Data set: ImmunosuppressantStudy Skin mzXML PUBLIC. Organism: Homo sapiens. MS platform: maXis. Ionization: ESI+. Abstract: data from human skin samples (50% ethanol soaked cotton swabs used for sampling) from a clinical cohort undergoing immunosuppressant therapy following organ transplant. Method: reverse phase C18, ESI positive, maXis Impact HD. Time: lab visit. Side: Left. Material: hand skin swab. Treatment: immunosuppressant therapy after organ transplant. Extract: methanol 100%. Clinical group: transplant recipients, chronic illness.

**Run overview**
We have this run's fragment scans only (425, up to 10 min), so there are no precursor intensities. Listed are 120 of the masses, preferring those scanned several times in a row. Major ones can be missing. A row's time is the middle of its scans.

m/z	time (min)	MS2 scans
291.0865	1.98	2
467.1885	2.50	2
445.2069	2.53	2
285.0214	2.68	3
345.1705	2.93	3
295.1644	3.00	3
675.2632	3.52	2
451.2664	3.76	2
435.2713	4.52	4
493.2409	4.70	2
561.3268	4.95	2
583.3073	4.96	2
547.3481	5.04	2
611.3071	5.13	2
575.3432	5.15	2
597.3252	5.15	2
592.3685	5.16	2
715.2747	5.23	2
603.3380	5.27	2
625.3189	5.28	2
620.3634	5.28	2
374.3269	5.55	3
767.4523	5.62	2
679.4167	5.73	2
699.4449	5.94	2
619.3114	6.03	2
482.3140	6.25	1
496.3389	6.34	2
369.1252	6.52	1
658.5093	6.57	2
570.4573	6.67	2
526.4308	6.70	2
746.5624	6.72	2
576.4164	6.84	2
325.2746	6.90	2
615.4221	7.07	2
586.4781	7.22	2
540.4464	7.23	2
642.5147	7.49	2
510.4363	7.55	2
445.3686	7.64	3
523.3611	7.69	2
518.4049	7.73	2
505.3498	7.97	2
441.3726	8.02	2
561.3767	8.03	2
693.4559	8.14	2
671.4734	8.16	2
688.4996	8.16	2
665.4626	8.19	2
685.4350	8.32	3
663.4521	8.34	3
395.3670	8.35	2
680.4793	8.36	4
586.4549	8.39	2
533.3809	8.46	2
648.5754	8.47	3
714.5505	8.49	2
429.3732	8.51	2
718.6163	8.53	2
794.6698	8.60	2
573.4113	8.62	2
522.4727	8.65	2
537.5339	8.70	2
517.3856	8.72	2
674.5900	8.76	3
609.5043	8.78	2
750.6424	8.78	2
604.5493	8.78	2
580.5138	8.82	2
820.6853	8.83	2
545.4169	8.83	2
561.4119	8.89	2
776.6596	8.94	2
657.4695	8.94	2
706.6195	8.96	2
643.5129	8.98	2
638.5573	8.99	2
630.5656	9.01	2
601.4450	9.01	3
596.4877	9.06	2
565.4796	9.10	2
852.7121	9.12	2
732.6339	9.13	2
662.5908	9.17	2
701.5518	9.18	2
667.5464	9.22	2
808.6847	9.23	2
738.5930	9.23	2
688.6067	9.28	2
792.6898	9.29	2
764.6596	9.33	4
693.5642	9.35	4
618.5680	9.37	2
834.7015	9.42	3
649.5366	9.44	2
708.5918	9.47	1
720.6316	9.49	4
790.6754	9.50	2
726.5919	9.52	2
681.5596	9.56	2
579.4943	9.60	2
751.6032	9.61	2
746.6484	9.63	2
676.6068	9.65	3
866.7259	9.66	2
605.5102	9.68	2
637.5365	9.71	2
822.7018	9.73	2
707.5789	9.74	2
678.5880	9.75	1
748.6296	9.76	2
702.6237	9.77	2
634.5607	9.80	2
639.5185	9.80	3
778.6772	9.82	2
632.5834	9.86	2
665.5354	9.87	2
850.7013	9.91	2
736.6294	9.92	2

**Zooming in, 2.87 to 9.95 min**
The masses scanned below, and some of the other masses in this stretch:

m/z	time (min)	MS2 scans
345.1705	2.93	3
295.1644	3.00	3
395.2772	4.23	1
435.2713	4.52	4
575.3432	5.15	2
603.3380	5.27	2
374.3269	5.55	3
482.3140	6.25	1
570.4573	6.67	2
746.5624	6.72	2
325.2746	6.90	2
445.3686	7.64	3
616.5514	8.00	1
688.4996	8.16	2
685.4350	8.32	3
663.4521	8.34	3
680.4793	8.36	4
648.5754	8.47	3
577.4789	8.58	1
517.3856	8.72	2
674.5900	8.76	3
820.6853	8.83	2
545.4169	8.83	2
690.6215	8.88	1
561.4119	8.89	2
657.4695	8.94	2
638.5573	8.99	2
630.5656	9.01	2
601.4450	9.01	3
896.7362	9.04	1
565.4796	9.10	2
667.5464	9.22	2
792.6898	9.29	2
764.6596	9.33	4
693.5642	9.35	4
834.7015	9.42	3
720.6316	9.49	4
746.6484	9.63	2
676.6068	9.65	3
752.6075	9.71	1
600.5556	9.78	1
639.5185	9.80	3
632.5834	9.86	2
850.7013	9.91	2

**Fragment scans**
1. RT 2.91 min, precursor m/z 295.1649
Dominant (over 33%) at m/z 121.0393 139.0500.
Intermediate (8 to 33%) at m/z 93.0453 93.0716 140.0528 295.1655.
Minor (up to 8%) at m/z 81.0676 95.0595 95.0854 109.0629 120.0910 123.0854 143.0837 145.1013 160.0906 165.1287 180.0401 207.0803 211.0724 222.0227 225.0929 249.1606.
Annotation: C15H23N2O4+; most likely C15H22N2O4 as [M+H]+. No structure assigned.
Peak formulas, by exact mass:
- 295.1655: precursor
- 249.1606: C14H21N2O2+ (loss of CH2O2)
- 211.0724: C9H11N2O4+ (loss of C6H12)
- 145.1013: C11H13+
- 139.0500: C6H7N2O2+
- 121.0393: C6H5N2O+
- 95.0854: C7H11+
- 95.0595: C5H7N2+
- 93.0453: C5H5N2+

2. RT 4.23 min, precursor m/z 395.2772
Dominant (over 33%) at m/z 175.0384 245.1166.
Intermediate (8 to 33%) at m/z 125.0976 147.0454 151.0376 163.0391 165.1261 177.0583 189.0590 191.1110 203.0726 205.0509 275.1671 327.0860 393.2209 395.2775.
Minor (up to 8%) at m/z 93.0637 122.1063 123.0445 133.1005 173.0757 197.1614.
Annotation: By mass alone: 133.1005 C10H13+, 123.0445 C7H7O2+. No formula scored well. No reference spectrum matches.

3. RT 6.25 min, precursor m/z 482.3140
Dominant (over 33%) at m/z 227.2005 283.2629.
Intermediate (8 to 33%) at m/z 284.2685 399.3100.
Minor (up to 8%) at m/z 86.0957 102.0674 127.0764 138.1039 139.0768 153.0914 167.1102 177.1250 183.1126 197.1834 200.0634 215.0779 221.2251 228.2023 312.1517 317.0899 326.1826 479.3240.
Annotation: By mass alone: 127.0764 C7H11O2+, 86.0957 C5H12N+. No formula scored well. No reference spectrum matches.

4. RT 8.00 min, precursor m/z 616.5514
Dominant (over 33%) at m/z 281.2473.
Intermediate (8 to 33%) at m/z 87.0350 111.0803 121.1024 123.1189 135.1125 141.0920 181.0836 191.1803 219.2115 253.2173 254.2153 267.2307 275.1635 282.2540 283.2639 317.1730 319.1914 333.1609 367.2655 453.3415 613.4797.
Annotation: Candidate ion formulas, none certain: C36H74NO6+ 0.64. Top candidate: [M+NH4]+ of C36H70O6. Assuming C36H74NO6+: peaks explained: 283.2639 C18H35O2+, 281.2473 C18H33O2+, 267.2307 C17H31O2+, 253.2173 C16H29O2+, 219.2115 C16H27+, 191.1803 C14H23+, 141.0920 C8H13O2+, 111.0803 C7H11O+. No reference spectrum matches.

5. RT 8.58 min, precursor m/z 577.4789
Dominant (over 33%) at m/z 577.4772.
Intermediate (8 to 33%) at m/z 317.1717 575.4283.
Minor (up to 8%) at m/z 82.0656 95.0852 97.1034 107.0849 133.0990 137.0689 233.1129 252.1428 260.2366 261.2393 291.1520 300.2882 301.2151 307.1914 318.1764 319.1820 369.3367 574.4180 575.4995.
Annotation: By mass alone: 107.0849 C8H11+, 95.0852 C7H11+, 82.0656 C5H8N+. No formula scored well. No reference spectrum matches.

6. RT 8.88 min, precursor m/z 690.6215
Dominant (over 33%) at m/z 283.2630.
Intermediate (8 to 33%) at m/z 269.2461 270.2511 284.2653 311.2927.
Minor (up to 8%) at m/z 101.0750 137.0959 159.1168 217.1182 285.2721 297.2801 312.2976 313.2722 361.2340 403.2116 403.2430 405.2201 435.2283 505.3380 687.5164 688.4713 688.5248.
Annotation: Candidate ion formulas, none certain: C40H84NO7+ 0.21. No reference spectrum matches.

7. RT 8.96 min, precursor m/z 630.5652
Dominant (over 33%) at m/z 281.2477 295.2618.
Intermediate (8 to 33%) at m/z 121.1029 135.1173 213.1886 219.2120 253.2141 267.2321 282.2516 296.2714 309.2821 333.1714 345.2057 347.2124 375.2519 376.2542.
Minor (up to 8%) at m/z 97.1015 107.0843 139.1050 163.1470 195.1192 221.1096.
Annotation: By mass alone: 135.1173 C10H15+, 97.1015 C7H13+. No formula scored well. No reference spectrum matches.

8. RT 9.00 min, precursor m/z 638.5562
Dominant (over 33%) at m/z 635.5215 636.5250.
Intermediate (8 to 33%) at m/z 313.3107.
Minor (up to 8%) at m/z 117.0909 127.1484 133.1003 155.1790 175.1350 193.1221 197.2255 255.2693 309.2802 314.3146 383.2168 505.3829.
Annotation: The ion is C35H76NO8+. This scan alone may not settle the call. Some main peaks are unassigned, so the spectrum may be mixed.

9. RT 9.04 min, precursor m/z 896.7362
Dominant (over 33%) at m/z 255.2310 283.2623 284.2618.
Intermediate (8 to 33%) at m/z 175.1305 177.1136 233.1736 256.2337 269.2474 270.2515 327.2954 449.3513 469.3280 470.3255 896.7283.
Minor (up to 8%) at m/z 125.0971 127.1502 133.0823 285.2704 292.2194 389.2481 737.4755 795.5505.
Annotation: By mass alone: 125.0971 C8H13O+. No formula scored well. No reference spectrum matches.

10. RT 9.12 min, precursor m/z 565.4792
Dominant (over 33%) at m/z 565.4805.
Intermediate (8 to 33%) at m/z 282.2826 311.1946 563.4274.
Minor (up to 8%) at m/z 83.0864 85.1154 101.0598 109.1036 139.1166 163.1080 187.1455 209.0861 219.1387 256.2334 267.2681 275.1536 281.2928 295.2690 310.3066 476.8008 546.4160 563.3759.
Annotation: By mass alone: 83.0864 C6H11+. No formula scored well. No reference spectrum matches.

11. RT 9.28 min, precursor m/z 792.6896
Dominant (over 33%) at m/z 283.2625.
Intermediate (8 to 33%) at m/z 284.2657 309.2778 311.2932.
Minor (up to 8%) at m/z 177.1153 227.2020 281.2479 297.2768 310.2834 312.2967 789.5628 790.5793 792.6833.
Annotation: Ion formula probably C45H94NO9+. Another ion of the same compound would help confirm this.
Peak formulas, by exact mass:
- 792.6833: precursor
- 311.2932: C20H39O2+
- 309.2778: C20H37O2+
- 283.2625: C18H35O2+
- 281.2479: C18H33O2+
- 227.2020: C14H27O2+

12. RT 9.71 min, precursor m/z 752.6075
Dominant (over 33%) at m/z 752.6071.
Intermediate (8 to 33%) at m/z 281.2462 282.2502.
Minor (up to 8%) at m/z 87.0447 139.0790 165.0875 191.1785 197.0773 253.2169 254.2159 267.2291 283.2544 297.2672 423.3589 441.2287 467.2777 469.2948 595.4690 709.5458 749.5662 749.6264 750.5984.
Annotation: By mass alone: 87.0447 C4H7O2+. No formula scored well. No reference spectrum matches.

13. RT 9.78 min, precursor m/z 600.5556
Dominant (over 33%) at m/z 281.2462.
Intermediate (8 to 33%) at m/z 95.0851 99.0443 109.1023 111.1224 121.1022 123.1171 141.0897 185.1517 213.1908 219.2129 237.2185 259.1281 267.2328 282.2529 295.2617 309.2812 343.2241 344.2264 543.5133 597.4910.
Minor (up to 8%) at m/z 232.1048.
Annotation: By mass alone: 123.1171 C9H15+, 121.1022 C9H13+, 95.0851 C7H11+. No formula scored well. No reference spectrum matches.

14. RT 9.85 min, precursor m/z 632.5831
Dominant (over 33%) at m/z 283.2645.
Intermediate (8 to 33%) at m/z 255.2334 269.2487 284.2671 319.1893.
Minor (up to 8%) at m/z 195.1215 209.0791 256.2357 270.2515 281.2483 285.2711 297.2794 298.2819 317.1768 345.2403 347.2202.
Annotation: C37H78NO6+; most likely C37H74O6 as [M+NH4]+. No structure assigned.
Peak formulas, by exact mass:
- 297.2794: C19H37O2+
- 283.2645: C18H35O2+
- 269.2487: C17H33O2+
- 255.2334: C16H31O2+
Structure candidates for C37H74O6 [M+NH4]+, most likely first:
- CCCCCCCCCCCCCCCCCCCCCCCCCCCCC(=O)OCCOCCOCCOCCO (in silico): 14%
- CCCCCCCCCCCCCCCC(=O)OCCOCCOCCOCCOCCCCCCCCCCCCC: 9%
- none of these: 77%

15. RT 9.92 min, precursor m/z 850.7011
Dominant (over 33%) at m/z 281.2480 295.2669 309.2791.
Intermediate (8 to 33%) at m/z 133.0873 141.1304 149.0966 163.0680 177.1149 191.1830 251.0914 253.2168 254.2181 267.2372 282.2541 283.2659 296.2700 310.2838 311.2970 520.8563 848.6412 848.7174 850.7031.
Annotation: By mass alone: 149.0966 C10H13O+. No formula scored well. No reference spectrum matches.

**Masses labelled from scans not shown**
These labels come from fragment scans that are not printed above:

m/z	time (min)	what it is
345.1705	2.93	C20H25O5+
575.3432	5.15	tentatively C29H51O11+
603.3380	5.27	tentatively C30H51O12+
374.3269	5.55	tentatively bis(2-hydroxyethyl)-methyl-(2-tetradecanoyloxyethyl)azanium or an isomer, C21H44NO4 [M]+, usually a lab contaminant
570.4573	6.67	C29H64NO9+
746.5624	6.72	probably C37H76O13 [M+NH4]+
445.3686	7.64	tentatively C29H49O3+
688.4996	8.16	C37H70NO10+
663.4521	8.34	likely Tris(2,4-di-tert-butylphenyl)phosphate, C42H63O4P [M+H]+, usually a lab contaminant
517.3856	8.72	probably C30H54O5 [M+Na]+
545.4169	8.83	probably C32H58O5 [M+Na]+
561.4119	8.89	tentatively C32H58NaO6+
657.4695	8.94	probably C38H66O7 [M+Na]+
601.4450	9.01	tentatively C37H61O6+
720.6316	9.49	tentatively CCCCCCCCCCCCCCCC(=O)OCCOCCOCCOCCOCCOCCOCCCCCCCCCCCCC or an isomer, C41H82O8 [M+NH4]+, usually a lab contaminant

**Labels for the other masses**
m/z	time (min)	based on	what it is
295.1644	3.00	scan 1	probably C15H22N2O4 [M+H]+
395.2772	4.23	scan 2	no label
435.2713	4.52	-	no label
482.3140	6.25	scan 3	no label
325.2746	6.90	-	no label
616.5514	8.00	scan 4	no label
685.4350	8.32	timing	probably [M+Na]+ of the molecule that gives 663.4521 (likely Tris(2,4-di-tert-butylphenyl)phosphate), usually a lab contaminant
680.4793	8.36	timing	probably [M+NH4]+ of the molecule that gives 663.4521 (likely Tris(2,4-di-tert-butylphenyl)phosphate), usually a lab contaminant
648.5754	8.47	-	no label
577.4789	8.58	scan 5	no label
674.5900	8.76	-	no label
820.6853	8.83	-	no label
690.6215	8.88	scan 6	no label
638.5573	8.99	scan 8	probably C35H76NO8+ (the spectrum may be mixed)
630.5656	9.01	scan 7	no label
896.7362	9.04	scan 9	no label
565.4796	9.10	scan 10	no label
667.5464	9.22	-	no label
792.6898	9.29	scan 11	tentatively C45H94NO9+
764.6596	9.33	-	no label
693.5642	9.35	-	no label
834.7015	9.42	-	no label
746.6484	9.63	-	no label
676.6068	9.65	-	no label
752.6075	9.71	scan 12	no label
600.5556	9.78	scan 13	no label
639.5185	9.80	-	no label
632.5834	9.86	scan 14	probably C37H74O6 [M+NH4]+
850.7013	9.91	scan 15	no label

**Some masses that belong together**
- At 8.34 min, 3 masses probably come from one molecule, likely Tris(2,4-di-tert-butylphenyl)phosphate (C42H63O4P), usually a lab contaminant: 663.4521 [M+H]+, 685.4350 [M+Na]+ and 680.4793 [M+NH4]+.